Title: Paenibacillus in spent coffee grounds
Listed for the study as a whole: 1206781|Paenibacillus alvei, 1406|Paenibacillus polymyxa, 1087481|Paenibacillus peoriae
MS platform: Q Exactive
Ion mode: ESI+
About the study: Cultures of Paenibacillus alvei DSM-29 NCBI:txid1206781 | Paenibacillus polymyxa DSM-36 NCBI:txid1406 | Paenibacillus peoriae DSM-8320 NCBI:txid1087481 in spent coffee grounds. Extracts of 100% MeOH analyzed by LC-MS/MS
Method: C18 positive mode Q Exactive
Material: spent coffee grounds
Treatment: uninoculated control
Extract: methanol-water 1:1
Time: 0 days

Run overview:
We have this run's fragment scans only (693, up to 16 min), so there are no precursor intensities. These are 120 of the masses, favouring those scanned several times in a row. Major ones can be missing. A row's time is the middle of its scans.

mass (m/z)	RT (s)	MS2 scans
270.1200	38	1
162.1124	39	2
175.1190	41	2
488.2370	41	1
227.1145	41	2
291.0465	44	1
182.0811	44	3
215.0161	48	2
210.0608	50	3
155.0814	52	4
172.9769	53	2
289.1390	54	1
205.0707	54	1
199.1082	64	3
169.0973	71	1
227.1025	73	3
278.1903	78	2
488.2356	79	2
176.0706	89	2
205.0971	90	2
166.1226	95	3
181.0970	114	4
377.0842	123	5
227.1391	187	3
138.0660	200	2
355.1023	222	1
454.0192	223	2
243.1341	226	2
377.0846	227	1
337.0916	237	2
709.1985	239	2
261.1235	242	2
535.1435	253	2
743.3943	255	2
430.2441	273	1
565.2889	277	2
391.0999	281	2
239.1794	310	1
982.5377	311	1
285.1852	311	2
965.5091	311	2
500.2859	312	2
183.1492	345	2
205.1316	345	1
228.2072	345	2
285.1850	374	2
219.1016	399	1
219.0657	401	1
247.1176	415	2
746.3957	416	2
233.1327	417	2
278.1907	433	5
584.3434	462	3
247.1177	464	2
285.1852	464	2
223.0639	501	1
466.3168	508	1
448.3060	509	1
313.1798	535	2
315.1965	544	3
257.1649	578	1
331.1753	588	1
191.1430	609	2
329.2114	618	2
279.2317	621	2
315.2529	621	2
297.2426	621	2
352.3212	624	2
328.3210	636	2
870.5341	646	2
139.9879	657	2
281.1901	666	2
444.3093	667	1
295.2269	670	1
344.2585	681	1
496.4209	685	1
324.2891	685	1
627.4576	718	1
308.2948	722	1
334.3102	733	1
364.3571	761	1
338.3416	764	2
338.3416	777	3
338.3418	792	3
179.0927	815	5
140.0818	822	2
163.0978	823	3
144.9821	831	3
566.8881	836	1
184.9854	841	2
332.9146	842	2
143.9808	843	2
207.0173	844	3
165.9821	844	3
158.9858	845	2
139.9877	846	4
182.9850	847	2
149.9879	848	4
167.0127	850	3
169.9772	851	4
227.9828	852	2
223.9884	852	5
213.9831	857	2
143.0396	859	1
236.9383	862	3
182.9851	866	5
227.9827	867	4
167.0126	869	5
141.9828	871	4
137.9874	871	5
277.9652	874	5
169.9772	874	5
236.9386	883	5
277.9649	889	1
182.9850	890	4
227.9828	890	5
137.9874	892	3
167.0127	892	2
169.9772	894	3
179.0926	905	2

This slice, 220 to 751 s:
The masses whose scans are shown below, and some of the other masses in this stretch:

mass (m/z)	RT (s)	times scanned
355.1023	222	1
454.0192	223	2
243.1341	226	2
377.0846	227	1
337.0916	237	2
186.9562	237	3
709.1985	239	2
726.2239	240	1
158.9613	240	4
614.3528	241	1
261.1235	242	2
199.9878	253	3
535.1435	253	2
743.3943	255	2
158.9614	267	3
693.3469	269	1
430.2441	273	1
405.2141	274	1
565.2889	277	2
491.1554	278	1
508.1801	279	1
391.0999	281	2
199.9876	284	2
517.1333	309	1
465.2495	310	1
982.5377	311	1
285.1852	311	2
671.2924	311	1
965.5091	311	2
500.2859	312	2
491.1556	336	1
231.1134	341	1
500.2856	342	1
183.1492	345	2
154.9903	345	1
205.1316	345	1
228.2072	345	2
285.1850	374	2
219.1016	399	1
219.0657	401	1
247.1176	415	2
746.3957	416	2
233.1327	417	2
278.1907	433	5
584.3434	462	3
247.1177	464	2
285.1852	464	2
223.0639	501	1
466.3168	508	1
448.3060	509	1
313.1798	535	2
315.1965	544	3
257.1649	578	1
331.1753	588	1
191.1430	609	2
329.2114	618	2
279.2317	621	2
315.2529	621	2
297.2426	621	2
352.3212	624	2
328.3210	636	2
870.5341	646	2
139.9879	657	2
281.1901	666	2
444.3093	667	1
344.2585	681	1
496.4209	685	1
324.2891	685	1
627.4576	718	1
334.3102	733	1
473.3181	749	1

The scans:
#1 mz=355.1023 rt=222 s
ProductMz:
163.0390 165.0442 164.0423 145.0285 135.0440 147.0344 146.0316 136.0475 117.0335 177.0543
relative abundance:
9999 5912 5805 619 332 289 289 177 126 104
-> Chlorogenic Acid, O=C(C=Cc1ccc(O)c(O)c1)OC1CC(O)(C(=O)O)CC(O)C1O or a close isomer (C16H18O9, [M+H]+). Much of the strong signal is not assigned to this ion.

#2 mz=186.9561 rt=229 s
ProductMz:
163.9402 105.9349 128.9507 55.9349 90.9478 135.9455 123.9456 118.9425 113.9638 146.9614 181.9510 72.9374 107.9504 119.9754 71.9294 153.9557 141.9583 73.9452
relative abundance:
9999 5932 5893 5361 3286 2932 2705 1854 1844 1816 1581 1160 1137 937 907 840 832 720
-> Likely inorganic or metal-containing ion. Estimated probability 0.80.

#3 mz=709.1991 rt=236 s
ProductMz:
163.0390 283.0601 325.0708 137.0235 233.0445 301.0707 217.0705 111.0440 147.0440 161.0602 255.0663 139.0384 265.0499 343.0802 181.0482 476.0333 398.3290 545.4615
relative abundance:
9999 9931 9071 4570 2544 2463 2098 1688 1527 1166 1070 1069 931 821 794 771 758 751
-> Low-mass fragments fit 111.0440 C6H7O2+. Ranked ion formulas (unconfirmed): C33H33N4O14+ 0.11. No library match.

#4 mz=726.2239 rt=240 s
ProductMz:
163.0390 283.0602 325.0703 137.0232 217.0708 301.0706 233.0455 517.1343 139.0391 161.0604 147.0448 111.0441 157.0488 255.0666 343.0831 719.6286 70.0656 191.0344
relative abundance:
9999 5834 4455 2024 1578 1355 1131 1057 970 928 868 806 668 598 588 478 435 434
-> Tentative composition C32H40NO18+. Estimated probability 0.62.
Peak assignments: 111.0441: C6H7O2+ | 137.0232: C7H5O3+ | 139.0391: C7H7O3+ | 147.0448: C9H7O2+ | 157.0488: C7H9O4+ | 161.0604: C10H9O2+ | 163.0390: C9H7O3+ | 191.0344: C10H7O4+ | 217.0708: C9H13O6+ | 233.0455: C12H9O5+ | 283.0602: C16H11O5+ | 301.0706: C16H13O6+ | 325.0703: C18H13O6+ | 517.1343: C25H25O12+

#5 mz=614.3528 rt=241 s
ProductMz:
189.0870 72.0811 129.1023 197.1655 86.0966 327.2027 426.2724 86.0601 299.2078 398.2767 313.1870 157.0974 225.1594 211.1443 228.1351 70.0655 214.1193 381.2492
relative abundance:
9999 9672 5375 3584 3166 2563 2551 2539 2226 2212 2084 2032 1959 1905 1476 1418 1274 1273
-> Ion C27H48N7O9+, likely [M+H]+ of C27H47N7O9; structure open. Estimated probability 0.87.
Peak assignments: 70.0655: C4H8N+ | 72.0811: C4H10N+ | 86.0601: C4H8NO+ | 86.0966: C5H12N+ | 129.1023: C6H13N2O+ | 157.0974: C7H13N2O2+ | 189.0870: C7H13N2O4+ | 197.1655: C11H21N2O+ | 211.1443: C11H19N2O2+ | 214.1193: C9H16N3O3+ | 225.1594: C12H21N2O2+ | 228.1351: C10H18N3O3+ | 299.2078: C14H27N4O3+ | 313.1870: C14H25N4O4+ | 327.2027: C15H27N4O4+ | 398.2767: C19H36N5O4+

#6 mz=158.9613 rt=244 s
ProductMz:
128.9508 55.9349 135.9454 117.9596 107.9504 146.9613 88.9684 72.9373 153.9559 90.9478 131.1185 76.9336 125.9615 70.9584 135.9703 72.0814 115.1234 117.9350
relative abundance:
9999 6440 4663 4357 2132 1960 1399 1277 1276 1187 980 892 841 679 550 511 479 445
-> Likely salt cluster ion. Estimated probability 0.80.

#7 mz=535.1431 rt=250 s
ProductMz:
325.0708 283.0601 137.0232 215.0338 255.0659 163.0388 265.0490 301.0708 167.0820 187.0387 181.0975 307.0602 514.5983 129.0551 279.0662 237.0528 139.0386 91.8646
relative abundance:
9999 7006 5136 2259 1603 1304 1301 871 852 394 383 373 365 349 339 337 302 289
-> Tentative composition C25H27O13+. This scan alone may not settle the call. Estimated probability 0.63.
Peak assignments: 137.0232: C7H5O3+ | 163.0388: C9H7O3+ | 215.0338: C12H7O4+ | 255.0659: C15H11O4+ | 265.0490: C16H9O4+ | 283.0601: C16H11O5+ | 301.0708: C16H13O6+ | 325.0708: C18H13O6+

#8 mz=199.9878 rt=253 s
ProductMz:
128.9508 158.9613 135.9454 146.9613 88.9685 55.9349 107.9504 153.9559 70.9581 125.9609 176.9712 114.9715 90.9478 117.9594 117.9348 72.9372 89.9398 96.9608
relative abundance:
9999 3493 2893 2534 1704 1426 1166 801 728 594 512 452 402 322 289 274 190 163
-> Likely inorganic or metal-containing ion. Estimated probability 0.80.

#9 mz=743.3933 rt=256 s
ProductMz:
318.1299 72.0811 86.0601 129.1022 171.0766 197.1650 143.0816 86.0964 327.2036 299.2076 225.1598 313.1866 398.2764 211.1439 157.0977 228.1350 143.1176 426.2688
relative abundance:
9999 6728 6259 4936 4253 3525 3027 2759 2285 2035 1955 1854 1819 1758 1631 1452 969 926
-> Low-mass fragments fit 171.0766 C7H11N2O3+, 157.0977 C7H13N2O2+, 143.1176 C7H15N2O+, 143.0816 C6H11N2O2+, 129.1022 C6H13N2O+, 86.0964 C5H12N+, 86.0601 C4H8NO+, 72.0811 C4H10N+. Formula: undetermined. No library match.

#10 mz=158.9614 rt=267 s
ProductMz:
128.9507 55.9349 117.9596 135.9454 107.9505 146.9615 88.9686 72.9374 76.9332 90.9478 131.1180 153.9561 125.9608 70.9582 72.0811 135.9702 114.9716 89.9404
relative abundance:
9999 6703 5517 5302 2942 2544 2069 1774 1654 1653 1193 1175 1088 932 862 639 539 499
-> Likely salt cluster ion. Estimated probability 0.80.

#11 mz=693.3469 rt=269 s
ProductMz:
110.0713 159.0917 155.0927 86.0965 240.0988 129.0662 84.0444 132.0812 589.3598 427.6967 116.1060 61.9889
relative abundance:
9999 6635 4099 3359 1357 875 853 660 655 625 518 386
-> Tentative composition C33H45N10O7+. Estimated probability 0.53.
Peak assignments: 84.0444: C4H6NO+ | 86.0965: C5H12N+ | 110.0713: C5H8N3+ | 129.0662: C5H9N2O2+ | 132.0812: C9H10N+ | 155.0927: C6H11N4O+ | 159.0917: C10H11N2+ | 589.3598: C32H45N8O3+

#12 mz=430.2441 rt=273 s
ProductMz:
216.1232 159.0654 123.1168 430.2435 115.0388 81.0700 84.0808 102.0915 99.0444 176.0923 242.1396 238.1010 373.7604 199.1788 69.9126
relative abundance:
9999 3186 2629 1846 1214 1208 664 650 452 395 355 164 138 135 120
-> Likely COC(=O)CCC(=O)OCCN1C(C)(C)CC(OC(=O)CCC(=O)OC)CC1(C)C (C21H35NO8, [M+H]+). Estimated probability 0.78. Class: Carboxylic acids and derivatives.
Peak assignments: 81.0700: C6H9+ | 84.0808: C5H10N+ tetrahydropyridinium (piperidine type) | 99.0444: C5H7O2+ | 102.0915: C5H12NO+ | 115.0388: C5H7O3+ (piece *C(=O)CCC(=O)OC) | 123.1168: C9H15+ | 159.0654: C7H11O4+ (piece *CCOC(=O)CCC(=O)OC) | 216.1232: C10H18NO4+ | 430.2435: C21H36NO8+ precursor
Chance of each structure for C21H35NO8 [M+H]+: 78% COC(=O)CCC(=O)OCCN1C(C)(C)CC(OC(=O)CCC(=O)OC)CC1(C)C | 22% other

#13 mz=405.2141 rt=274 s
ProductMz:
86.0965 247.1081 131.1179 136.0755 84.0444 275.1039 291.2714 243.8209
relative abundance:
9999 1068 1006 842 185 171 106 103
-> Ion C20H29N4O5+, likely [M+H]+ of C20H28N4O5; structure open. Estimated probability 0.78.
Peak assignments: 86.0965: C5H12N+ | 131.1179: C6H15N2O+ | 136.0755: C8H10NO+ | 247.1081: C13H15N2O3+

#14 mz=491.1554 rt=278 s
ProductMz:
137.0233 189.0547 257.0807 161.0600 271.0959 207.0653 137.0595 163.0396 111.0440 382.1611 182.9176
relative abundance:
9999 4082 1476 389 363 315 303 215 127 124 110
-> Tentative composition C24H27O11+. Estimated probability 0.75.
Peak assignments: 137.0233: C7H5O3+ | 189.0547: C11H9O3+ | 257.0807: C15H13O4+

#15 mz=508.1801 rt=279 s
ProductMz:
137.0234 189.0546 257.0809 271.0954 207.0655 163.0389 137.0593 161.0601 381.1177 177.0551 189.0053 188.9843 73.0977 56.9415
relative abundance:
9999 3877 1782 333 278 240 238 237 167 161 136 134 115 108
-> Ranked ion formulas (unconfirmed): C24H30NO11+ 0.25. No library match.

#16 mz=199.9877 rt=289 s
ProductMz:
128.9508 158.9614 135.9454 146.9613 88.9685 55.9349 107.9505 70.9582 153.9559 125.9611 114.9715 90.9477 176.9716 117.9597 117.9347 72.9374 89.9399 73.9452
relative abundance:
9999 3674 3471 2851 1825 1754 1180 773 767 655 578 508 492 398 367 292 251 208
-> Likely inorganic or metal-containing ion. Estimated probability 0.80.

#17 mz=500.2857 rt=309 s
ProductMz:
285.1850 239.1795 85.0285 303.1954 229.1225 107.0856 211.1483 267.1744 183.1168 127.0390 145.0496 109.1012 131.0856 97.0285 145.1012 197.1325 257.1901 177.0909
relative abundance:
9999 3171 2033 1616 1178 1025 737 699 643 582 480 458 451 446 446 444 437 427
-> Ion C25H42NO9+, likely [M+NH4]+ of C25H38O9; structure open. Much of the strong signal is not assigned to this ion.

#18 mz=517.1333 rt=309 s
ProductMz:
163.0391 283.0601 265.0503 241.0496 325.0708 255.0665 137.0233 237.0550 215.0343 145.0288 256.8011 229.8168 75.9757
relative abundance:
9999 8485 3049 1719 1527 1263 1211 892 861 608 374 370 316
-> Ion C25H25O12+, likely [M+H]+ of C25H24O12; structure open. Estimated probability 0.83.
Peak assignments: 137.0233: C7H5O3+ | 145.0288: C9H5O2+ | 163.0391: C9H7O3+ | 215.0343: C12H7O4+ | 237.0550: C15H9O3+ | 241.0496: C14H9O4+ | 265.0503: C16H9O4+ | 283.0601: C16H11O5+ | 325.0708: C18H13O6+
Chance of each structure for C25H24O12 [M+H]+: 8% O=C(C=Cc1ccc2c(c1)OC(=O)CC(c1ccc(O)c(O)c1)O2)OC1CC(O)(C(=O)O)CC(O)C1O (in silico) | 7% Cynarin, O=C(C=Cc1ccc(O)c(O)c1)OC1CC(OC(=O)C=Cc2ccc(O)c(O)c2)(C(=O)O)CC(O)C1O | 6% 3,4-di-O-caffeoylquinic acid, O=C(C=Cc1ccc(O)c(O)c1)OC1CC(O)(C(=O)O)CC(O)C1OC(=O)C=Cc1ccc(O)c(O)c1 | 5% Isochlorogenic acid A, O=C(C=Cc1ccc(O)c(O)c1)OC1CC(O)(C(=O)O)CC(OC(=O)C=Cc2ccc(O)c(O)c2)C1O | 74% other

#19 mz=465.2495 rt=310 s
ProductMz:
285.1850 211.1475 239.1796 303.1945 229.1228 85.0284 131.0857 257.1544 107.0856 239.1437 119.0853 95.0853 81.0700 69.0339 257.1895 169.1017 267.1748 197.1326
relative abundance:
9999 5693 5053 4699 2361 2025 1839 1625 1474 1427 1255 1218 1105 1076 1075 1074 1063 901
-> Appears at about the same time as scan 17, and together they fit one molecule, C25H38O9, as [M+NH4]+ there and [M+H-H2O]+ here. From this scan alone: Low-mass fragments fit 169.1017 C13H13+, 131.0857 C10H11+, 119.0853 C9H11+, 107.0856 C8H11+, 95.0853 C7H11+, 85.0284 C4H5O2+, 81.0700 C6H9+, 69.0339 C4H5O+. Ranked ion formulas (unconfirmed): C26H33N4O4+ 0.49; C25H37O8+ 0.20. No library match. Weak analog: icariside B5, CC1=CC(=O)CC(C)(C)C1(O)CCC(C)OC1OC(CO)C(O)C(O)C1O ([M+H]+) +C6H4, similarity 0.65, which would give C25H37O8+.

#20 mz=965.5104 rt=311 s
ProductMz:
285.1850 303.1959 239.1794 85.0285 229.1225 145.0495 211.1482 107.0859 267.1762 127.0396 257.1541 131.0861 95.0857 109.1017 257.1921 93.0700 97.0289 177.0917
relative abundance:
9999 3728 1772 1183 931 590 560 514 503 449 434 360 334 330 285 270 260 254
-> Elutes with scan 17, and the two masses fit one molecule, C25H38O9, as [M+NH4]+ there and [2M+H]+ here. Going by this scan only: Low-mass fragments fit 145.0495 C6H9O4+, 107.0859 C8H11+, 85.0285 C4H5O2+. Formula: undetermined. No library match.

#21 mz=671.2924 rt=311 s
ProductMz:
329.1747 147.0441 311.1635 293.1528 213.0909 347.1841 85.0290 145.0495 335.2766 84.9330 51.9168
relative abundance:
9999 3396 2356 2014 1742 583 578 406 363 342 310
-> Tentative composition C32H47O15+. This scan alone may not settle the call. Estimated probability 0.89.
Peak assignments: 85.0290: C4H5O2+ | 145.0495: C6H9O4+ | 147.0441: C9H7O2+ | 213.0909: C14H13O2+ | 293.1528: C20H21O2+ | 311.1635: C20H23O3+ | 329.1747: C20H25O4+

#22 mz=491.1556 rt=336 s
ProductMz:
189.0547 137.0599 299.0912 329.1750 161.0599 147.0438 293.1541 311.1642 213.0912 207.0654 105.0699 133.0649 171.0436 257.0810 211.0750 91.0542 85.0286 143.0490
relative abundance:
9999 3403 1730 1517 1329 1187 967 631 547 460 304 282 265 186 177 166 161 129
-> Ranked ion formulas (unconfirmed): C24H27O11+ 0.73; C25H31O6S2+ 0.09. Under C24H27O11+: fragments: 329.1750 C20H25O4+, 311.1642 C20H23O3+, 299.0912 C17H15O5+, 293.1541 C20H21O2+, 213.0912 C14H13O2+, 207.0654 C11H11O4+, 189.0547 C11H9O3+, 161.0599 C10H9O2+, 147.0438 C9H7O2+, 137.0599 C8H9O2+. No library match.

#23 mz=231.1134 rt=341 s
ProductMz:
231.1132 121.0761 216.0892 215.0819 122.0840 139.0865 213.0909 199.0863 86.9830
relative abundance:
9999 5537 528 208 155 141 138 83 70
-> Ion C13H15N2O2+, likely [M+H]+ of C13H14N2O2; structure open. Estimated probability 0.87.
Peak assignments: 121.0761: C7H9N2+ | 231.1132: C13H15N2O2+ precursor

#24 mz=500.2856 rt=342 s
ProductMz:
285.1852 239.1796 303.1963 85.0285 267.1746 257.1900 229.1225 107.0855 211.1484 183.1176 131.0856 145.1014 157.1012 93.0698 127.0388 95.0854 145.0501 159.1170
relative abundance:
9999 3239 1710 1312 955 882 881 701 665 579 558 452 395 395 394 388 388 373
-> Ion C25H42NO9+, likely [M+NH4]+ of C25H38O9; structure open. Much of the strong signal is not assigned to this ion.

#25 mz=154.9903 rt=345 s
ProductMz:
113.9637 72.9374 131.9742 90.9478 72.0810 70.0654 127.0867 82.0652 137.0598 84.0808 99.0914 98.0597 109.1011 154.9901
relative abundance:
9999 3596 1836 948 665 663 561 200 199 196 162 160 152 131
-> Likely inorganic or metal-containing ion. Estimated probability 0.80.

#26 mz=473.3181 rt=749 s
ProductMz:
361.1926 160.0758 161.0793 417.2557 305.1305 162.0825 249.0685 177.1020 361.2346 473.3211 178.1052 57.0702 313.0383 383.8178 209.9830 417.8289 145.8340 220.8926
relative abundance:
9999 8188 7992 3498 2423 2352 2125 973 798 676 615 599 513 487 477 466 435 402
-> Ion formula C29H46O3P+; adduct and structure open. This scan alone may not settle the call. Much of the strong signal is not assigned to this ion.

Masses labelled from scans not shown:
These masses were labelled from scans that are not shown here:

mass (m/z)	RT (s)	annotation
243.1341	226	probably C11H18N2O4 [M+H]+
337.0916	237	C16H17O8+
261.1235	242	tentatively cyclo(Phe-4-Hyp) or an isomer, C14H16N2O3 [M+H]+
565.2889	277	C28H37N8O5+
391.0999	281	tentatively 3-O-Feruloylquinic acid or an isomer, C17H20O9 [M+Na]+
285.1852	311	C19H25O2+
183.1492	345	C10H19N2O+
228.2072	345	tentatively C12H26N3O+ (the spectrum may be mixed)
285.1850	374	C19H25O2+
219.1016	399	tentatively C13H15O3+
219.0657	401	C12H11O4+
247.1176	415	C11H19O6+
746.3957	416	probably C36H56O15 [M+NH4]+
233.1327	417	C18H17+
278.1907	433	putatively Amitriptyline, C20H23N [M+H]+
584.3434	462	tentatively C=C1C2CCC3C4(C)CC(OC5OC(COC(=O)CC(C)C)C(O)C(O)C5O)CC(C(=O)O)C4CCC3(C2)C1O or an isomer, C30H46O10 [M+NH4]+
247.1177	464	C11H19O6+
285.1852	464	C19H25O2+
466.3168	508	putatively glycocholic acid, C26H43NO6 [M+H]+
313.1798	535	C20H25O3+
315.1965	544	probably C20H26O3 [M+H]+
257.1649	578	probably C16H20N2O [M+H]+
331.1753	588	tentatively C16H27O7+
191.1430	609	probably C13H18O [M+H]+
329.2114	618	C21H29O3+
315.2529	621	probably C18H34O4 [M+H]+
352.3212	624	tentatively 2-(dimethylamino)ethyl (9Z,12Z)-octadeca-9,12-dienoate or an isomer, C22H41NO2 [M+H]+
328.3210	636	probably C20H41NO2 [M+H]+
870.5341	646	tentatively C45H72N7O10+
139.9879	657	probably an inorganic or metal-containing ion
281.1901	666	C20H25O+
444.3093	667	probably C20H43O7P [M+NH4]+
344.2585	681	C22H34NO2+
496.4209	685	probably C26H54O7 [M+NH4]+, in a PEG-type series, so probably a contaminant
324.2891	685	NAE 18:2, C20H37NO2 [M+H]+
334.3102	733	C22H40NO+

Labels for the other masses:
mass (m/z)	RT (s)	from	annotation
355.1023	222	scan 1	likely Chlorogenic Acid or an isomer, C16H18O9 [M+H]+ (the spectrum may be mixed)
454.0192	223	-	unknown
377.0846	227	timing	probably [M+Na]+ of the molecule that gives 355.1023 (likely Chlorogenic Acid or an isomer)
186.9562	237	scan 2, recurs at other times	probably an inorganic or metal-containing ion (perhaps background, or a peak's tail)
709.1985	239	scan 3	unknown
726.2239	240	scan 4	tentatively C32H40NO18+
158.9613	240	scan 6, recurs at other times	probably a salt cluster ion (perhaps background, or a peak's tail)
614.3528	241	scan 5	probably C27H47N7O9 [M+H]+
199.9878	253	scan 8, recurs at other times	probably an inorganic or metal-containing ion (perhaps background, or a peak's tail)
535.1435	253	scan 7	tentatively C25H27O13+
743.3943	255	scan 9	unknown
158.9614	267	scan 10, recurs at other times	probably a salt cluster ion (perhaps background, or a peak's tail)
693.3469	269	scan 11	tentatively C33H45N10O7+
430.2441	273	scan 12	likely COC(=O)CCC(=O)OCCN1C(C)(C)CC(OC(=O)CCC(=O)OC)CC1(C)C, C21H35NO8 [M+H]+, usually a lab contaminant
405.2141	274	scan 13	probably C20H28N4O5 [M+H]+
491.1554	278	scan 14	tentatively C24H27O11+
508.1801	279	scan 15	unknown
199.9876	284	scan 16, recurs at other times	probably an inorganic or metal-containing ion (perhaps background, or a peak's tail)
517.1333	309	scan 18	probably C25H24O12 [M+H]+
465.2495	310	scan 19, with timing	probably [M+H-H2O]+ of the molecule that gives 500.2859 (C25H38O9)
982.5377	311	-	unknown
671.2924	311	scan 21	tentatively C32H47O15+
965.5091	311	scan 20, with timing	probably [2M+H]+ of the molecule that gives 500.2859 (C25H38O9)
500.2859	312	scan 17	probably C25H38O9 [M+NH4]+ (the spectrum may be mixed)
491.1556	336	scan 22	unknown
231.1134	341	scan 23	probably C13H14N2O2 [M+H]+
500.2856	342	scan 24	probably C25H38O9 [M+NH4]+ (the spectrum may be mixed)
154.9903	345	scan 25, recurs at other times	probably an inorganic or metal-containing ion (perhaps background, or a peak's tail)
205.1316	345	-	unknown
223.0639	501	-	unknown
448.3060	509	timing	probably [M+H-H2O]+ of the molecule that gives 466.3168 (putatively glycocholic acid)
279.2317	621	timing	probably [M+H-2H2O]+ of the molecule that gives 315.2529 (C18H34O4)
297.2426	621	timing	probably [M+H-H2O]+ of the molecule that gives 315.2529 (C18H34O4)
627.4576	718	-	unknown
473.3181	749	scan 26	probably C29H46O3P+ (the spectrum may be mixed)

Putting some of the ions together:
- At 222 s, 2 masses probably come from one molecule, likely Chlorogenic Acid or an isomer (C16H18O9): 355.1023 [M+H]+ and 377.0846 [M+Na]+.
- At 312 s, 3 masses probably come from one molecule, C25H38O9: 500.2859 [M+NH4]+, 465.2495 [M+H-H2O]+ and 965.5091 [2M+H]+.
- At 508 s, 2 masses probably come from one molecule, putatively glycocholic acid (C26H43NO6): 466.3168 [M+H]+ and 448.3060 [M+H-H2O]+.
- At 621 s, 3 masses probably come from one molecule, C18H34O4: 315.2529 [M+H]+, 297.2426 [M+H-H2O]+ and 279.2317 [M+H-2H2O]+.